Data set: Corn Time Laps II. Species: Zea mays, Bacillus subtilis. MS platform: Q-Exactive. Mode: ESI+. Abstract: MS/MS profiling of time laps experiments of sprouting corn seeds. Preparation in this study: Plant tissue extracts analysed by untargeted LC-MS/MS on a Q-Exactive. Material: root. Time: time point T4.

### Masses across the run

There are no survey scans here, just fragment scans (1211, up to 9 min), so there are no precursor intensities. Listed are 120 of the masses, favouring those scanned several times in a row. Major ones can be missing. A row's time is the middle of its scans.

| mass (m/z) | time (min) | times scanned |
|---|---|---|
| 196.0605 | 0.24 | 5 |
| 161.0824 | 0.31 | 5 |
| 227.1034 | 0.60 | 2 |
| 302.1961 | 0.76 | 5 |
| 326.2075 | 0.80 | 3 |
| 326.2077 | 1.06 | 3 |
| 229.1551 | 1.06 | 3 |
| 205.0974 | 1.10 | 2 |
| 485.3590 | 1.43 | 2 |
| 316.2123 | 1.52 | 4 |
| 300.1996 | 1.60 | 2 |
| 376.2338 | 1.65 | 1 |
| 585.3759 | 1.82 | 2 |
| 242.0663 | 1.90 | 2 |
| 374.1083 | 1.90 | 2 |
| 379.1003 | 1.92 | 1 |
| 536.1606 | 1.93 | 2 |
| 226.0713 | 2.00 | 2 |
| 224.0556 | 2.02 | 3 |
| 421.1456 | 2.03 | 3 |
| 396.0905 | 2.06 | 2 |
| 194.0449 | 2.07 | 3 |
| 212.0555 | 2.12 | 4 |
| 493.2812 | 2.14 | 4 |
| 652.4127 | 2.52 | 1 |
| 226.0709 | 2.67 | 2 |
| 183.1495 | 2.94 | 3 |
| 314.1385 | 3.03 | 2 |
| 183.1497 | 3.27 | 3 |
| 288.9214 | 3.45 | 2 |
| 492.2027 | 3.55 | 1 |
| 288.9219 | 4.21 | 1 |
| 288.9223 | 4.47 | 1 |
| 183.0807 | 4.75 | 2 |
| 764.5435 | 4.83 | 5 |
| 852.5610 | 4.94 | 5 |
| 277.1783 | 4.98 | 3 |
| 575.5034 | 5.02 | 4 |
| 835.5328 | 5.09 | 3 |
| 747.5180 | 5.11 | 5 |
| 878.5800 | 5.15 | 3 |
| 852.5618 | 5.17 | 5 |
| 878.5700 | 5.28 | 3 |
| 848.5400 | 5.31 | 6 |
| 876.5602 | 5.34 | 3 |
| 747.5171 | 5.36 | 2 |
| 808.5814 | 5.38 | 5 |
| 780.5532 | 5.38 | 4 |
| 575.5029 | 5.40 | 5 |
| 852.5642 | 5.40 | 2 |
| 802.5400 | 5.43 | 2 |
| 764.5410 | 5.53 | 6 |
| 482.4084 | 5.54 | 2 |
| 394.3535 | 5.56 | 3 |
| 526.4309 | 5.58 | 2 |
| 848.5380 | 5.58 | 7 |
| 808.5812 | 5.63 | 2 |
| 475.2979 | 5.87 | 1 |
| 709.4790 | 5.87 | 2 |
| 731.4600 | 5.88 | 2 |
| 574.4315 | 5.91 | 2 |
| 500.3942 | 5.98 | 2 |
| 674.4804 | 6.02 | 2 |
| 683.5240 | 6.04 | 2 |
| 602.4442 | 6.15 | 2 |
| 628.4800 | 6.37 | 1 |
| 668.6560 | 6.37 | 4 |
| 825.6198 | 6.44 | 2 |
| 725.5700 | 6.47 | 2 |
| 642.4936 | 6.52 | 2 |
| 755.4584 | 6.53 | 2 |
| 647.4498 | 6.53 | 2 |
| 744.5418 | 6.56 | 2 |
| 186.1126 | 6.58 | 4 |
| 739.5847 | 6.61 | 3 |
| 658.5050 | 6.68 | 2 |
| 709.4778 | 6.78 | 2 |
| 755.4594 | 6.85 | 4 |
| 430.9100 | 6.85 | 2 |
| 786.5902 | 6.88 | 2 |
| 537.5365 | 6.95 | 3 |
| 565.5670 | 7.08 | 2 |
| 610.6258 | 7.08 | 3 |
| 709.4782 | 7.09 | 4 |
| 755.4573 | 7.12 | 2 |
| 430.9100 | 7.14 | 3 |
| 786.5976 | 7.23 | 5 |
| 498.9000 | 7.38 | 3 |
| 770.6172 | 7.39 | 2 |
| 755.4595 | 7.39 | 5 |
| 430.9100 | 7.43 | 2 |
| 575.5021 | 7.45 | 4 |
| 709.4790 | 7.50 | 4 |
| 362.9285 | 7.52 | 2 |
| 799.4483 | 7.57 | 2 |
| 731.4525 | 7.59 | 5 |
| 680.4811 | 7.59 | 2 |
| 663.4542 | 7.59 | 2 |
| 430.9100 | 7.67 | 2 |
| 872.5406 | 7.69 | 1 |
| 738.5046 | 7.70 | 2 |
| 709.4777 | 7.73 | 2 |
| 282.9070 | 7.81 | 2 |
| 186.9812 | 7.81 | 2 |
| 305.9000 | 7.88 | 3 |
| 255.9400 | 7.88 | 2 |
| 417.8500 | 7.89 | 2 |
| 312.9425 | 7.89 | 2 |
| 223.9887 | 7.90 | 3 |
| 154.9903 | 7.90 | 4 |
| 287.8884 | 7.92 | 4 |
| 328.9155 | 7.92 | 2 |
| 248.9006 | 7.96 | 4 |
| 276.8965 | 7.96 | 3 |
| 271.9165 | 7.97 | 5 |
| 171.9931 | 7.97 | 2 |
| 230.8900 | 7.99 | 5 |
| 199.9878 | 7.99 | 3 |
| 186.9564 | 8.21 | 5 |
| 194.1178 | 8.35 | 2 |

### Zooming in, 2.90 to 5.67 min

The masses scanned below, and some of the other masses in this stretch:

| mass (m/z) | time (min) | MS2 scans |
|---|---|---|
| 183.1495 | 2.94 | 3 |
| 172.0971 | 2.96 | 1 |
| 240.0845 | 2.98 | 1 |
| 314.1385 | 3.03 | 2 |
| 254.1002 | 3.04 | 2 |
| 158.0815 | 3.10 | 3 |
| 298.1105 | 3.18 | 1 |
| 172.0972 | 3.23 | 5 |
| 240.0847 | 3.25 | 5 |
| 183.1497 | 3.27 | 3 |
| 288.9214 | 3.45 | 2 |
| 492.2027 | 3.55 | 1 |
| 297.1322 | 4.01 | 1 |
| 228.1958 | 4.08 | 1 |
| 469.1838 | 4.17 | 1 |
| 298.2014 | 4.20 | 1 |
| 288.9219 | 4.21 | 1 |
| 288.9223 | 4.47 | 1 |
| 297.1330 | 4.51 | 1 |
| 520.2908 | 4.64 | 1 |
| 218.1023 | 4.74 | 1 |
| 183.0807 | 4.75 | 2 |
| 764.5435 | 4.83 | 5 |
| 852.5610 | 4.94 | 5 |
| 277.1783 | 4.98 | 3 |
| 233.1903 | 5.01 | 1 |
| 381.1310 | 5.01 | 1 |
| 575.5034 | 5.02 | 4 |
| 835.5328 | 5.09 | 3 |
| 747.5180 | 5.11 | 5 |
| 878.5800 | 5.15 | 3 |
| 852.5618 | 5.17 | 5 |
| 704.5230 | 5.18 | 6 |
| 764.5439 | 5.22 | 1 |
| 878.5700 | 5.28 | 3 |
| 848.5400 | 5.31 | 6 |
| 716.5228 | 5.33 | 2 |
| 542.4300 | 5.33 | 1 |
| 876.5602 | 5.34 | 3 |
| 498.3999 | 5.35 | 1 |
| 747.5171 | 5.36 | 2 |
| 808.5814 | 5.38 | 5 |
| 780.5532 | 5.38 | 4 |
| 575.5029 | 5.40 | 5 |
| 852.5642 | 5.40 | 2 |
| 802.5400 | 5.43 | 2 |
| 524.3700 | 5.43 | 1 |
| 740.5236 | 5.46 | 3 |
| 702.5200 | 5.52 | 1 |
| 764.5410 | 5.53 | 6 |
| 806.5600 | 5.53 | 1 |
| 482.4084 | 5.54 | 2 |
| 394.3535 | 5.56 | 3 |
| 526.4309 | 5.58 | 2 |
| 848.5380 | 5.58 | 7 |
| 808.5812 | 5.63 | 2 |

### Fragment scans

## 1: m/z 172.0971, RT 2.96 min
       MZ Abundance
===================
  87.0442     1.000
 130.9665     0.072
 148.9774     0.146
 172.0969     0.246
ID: Tentative composition C8H14NO3+. A better scan would help confirm this.

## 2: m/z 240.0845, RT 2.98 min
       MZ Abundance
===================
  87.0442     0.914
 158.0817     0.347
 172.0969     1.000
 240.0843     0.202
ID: Tentative composition C9H15NNaO5+. Another ion of the same compound would help confirm this.

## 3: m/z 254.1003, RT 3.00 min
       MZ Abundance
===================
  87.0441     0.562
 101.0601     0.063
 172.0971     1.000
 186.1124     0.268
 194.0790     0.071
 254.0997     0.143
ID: Tentatively 2-[acetyl(2-acetyloxyethyl)amino]ethyl acetate, CC(=O)OCCN(CCOC(C)=O)C(C)=O (C10H17NO5, [M+Na]+).
Candidates for C10H17NO5 [M+Na]+, with the chance of each: 0.65 2-[acetyl(2-acetyloxyethyl)amino]ethyl acetate, CC(=O)OCCN(CCOC(C)=O)C(C)=O | 0.35 none of these

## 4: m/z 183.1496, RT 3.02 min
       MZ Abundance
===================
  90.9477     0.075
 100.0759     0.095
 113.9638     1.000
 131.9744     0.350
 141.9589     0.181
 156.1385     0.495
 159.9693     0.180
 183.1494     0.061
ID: Composition C10H19N2O+; not identified further. A better scan would help confirm this. Much of the strong signal is not assigned to this ion.

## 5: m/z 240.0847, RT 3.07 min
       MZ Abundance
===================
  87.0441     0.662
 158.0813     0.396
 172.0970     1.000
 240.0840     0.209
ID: Tentative composition C9H15NNaO5+. Another ion of the same compound would help confirm this.

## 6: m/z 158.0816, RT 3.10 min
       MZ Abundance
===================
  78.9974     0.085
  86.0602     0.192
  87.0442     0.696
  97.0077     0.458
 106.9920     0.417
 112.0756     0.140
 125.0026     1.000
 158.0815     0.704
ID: Peaks explained: 112.0756 C6H10NO+, 87.0442 C4H7O2+, 86.0602 C4H8NO+. Tentative composition C7H12NO3+.

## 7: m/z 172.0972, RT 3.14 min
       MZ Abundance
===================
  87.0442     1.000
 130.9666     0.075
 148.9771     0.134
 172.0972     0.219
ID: Tentative composition C8H14NO3+. A better scan would help confirm this.

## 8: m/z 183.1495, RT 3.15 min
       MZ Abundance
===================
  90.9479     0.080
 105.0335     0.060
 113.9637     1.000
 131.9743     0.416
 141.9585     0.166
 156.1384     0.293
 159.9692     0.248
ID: Composition C10H19N2O+; not identified further. A better scan would help confirm this. Much of the strong signal is not assigned to this ion.

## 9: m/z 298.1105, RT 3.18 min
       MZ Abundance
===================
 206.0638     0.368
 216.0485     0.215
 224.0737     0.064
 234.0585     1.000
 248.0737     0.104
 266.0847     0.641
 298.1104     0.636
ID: Ion C14H20NO4S+, likely [M+H]+ of C14H19NO4S; structure open.
Candidates for C14H19NO4S [M+H]+, with the chance of each: 0.29 COC(=O)Nc1sc2c(c1C(=O)OC)CCCCCC2 | 0.11 COCC(=O)Nc1sc2c(c1C(=O)OC)CCC(C)C2 | 0.60 none of these

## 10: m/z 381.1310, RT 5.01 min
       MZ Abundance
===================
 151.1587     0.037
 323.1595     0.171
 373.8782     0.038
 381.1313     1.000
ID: Tentative composition C20H22NaO6+.

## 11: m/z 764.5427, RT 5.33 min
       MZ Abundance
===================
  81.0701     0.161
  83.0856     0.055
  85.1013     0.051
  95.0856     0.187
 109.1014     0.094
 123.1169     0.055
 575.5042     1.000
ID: Assigned product ions: 575.5042 C37H67O4+, 95.0856 C7H11+. [M+NH4]+ of PG 34:2, C40H75O10P (rule-based lipid annotation). Only the total of carbons and double bonds is known.

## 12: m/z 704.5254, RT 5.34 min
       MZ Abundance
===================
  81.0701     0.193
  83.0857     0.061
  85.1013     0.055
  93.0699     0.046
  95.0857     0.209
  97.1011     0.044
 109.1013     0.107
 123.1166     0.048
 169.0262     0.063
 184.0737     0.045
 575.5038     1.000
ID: Fragment formulas: 575.5038 C37H67O4+, 95.0857 C7H11+, 81.0701 C6H9+. Composition C38H75NO8P+; not identified further.

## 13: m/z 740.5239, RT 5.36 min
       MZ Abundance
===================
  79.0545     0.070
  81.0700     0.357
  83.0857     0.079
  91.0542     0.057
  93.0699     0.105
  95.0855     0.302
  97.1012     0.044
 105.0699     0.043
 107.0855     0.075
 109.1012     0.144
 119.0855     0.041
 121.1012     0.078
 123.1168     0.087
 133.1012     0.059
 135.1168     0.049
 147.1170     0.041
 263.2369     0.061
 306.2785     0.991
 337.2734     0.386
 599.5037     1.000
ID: Fragment formulas: 599.5037 C39H67O4+, 337.2734 C21H37O3+, 306.2785 C20H36NO+. [M+H]+ of PE 36:4, C41H74NO8P (rule-based lipid annotation). Only the total of carbons and double bonds is known.

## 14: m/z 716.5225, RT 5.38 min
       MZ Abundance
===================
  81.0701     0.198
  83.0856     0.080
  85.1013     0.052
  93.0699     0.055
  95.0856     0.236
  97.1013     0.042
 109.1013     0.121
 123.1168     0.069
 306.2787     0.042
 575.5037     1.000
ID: Peaks explained: 575.5037 C37H67O4+, 109.1013 C8H13+, 95.0856 C7H11+, 81.0701 C6H9+. Lipid: PE 34:2 (C39H74NO8P, [M+H]+).

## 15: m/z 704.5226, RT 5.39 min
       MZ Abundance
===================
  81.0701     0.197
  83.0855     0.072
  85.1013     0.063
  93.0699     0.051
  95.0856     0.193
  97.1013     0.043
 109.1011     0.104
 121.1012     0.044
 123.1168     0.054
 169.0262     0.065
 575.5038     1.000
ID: Assigned product ions: 575.5038 C37H67O4+, 109.1011 C8H13+, 95.0856 C7H11+, 81.0701 C6H9+. Composition C38H75NO8P+; not identified further.

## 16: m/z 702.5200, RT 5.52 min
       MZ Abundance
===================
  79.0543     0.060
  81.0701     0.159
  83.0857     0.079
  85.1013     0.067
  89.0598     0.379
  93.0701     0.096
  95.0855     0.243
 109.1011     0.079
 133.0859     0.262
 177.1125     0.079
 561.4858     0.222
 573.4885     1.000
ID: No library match. No formula scored well. By mass alone: 133.0859 C6H13O3+, 95.0855 C7H11+, 93.0701 C7H9+, 89.0598 C4H9O2+, 81.0701 C6H9+. Possible markers: 133.0859 (polyethylene glycol unit), 89.0598 (polyethylene glycol unit).

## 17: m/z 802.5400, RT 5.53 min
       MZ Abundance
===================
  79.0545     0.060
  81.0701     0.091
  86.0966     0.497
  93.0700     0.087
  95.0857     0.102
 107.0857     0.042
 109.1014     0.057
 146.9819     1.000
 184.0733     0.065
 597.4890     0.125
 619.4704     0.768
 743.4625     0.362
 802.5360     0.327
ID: Assigned ions: 743.4625 C41H69NaO8P+, 146.9819 C2H5NaO4P+, 86.0966 C5H12N+. Lipid PC 36:5 (C44H78NO8P, [M+Na]+); chains and positions are not fixed.

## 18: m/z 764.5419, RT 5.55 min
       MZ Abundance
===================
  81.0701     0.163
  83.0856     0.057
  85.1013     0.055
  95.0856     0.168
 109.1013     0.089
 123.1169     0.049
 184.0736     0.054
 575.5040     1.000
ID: Fragment formulas: 575.5040 C37H67O4+, 95.0856 C7H11+, 81.0701 C6H9+. [M+NH4]+ of PG 34:2, C40H75O10P (rule-based lipid annotation).

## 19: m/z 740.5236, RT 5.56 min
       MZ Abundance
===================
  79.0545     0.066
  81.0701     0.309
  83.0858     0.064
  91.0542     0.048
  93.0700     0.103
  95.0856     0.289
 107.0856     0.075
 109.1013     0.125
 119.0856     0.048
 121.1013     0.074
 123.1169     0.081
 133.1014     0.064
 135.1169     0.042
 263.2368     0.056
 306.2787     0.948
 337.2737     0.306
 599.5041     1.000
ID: Assigned ions: 599.5041 C39H67O4+, 306.2787 C20H36NO+, 81.0701 C6H9+. phosphatidylethanolamine; PE 36:4; C41H74NO8P; [M+H]+.

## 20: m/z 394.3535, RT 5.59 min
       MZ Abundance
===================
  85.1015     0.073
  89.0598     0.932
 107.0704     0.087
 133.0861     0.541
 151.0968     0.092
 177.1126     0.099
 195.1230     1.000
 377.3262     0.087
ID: Fragments: 195.1230 C8H19O5+, 151.0968 C6H15O4+, 107.0704 C4H11O3+. Ion C21H48NO5+, likely [M+NH4]+ of C21H44O5; structure open.
Candidates for C21H44O5 [M+NH4]+, with the chance of each: 0.13 2-[2-[2-(2-tridecoxyethoxy)ethoxy]ethoxy]ethanol, CCCCCCCCCCCCCOCCOCCOCCOCCO | 0.06 2-[2-[2-(2-tridecan-7-yloxyethoxy)ethoxy]ethoxy]ethanol, CCCCCCC(CCCCCC)OCCOCCOCCOCCO | 0.04 CCCCCCCCCCCC(C)OCCOCCOCCOCCO (in silico) | 0.77 none of these

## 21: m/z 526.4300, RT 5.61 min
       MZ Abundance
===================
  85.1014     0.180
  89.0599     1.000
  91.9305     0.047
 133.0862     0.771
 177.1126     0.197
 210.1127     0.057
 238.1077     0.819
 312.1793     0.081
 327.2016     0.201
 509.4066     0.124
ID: Assigned product ions: 509.4066 C27H57O8+, 327.2016 C14H31O8+, 210.1127 C11H16NO3+, 85.1014 C6H13+. Ion C27H60NO8+, likely [M+NH4]+ of C27H56O8; structure open. Class: Organooxygen compounds.
Candidates for C27H56O8 [M+NH4]+, with the chance of each: 0.41 CCCCCCCCCCCCCOCCOCCOCCOCCOCCOCCOCCO | 0.06 CC(C)CCCCCCCCCCOCCOCCOCCOCCOCCOCCOCCO | 0.53 none of these

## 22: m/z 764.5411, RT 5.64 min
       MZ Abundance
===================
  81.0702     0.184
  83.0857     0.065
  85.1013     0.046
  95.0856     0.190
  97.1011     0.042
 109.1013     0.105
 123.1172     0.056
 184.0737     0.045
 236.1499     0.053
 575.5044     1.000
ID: Peaks explained: 575.5044 C37H67O4+, 95.0856 C7H11+. Lipid: PG 34:2 (C40H75O10P, [M+NH4]+).

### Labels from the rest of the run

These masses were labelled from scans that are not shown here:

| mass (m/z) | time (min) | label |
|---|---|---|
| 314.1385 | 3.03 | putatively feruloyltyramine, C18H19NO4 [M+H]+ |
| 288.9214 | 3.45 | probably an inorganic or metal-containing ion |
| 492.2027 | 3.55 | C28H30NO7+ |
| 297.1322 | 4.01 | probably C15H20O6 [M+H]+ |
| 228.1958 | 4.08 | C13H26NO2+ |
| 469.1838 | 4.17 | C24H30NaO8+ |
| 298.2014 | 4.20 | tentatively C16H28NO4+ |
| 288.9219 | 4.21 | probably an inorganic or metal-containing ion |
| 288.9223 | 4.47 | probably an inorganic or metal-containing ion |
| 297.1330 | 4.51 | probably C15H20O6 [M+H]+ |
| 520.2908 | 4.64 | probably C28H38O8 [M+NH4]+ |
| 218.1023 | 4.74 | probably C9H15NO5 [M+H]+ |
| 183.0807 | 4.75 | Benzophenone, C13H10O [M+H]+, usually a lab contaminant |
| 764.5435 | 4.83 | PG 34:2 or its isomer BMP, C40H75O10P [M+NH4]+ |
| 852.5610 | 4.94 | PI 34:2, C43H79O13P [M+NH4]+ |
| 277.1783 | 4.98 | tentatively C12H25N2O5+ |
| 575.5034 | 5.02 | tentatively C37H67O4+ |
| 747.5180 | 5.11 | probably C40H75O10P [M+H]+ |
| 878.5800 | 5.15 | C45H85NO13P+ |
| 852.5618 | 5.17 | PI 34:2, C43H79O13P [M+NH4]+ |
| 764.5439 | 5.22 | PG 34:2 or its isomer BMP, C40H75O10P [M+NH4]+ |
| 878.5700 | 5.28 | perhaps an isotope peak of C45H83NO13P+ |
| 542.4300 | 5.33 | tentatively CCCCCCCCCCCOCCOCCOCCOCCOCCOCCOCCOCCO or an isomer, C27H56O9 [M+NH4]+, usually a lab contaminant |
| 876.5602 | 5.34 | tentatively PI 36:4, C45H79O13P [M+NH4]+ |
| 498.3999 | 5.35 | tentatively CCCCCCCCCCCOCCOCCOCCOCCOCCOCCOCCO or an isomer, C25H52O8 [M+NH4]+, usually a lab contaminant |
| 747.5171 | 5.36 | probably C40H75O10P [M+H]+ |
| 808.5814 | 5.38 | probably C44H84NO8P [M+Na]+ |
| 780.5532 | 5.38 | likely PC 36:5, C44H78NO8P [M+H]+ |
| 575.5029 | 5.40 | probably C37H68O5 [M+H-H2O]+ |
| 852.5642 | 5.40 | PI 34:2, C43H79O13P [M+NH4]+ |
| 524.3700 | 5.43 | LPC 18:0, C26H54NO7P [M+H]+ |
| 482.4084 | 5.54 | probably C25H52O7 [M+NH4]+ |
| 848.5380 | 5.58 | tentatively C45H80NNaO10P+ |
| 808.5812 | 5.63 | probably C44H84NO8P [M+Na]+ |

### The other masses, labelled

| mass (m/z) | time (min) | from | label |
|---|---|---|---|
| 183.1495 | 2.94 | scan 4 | probably C10H19N2O+ (the spectrum may be mixed) |
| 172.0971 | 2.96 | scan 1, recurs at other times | tentatively C8H14NO3+ (perhaps background, or a peak's tail) |
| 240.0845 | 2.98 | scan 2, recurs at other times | tentatively C9H15NNaO5+ (perhaps background, or a peak's tail) |
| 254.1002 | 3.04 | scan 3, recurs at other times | tentatively 2-[acetyl(2-acetyloxyethyl)amino]ethyl acetate, C10H17NO5 [M+Na]+, usually a lab contaminant (perhaps background, or a peak's tail) |
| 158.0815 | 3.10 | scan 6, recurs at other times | tentatively C7H12NO3+ (perhaps background, or a peak's tail) |
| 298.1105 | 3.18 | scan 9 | probably C14H19NO4S [M+H]+ |
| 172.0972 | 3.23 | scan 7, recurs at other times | tentatively C8H14NO3+ (perhaps background, or a peak's tail) |
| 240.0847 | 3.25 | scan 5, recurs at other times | tentatively C9H15NNaO5+ (perhaps background, or a peak's tail) |
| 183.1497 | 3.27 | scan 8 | probably C10H19N2O+ (the spectrum may be mixed) |
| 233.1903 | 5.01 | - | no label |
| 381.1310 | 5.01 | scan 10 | tentatively C20H22NaO6+ |
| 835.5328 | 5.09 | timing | probably [M+H]+ of the molecule that gives 852.5618 (PI 34:2) |
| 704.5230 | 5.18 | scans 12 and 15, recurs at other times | C38H75NO8P+ (perhaps background, or a peak's tail) |
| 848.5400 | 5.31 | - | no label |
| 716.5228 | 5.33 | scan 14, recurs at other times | PE 34:2, C39H74NO8P [M+H]+ (perhaps background, or a peak's tail) |
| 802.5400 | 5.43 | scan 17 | PC 36:5, C44H78NO8P [M+Na]+ |
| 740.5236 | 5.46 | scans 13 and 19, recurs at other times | PE 36:4, C41H74NO8P [M+H]+ (perhaps background, or a peak's tail) |
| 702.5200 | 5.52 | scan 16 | no label |
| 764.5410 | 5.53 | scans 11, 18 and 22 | PG 34:2 or its isomer BMP, C40H75O10P [M+NH4]+ |
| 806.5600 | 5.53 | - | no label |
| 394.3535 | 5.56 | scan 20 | probably C21H44O5 [M+NH4]+ |
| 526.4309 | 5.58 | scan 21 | probably C27H56O8 [M+NH4]+ |

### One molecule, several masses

- At 5.17 min, 2 masses probably come from one molecule, PI 34:2 (C43H79O13P): 852.5618 [M+NH4]+ and 835.5328 [M+H]+.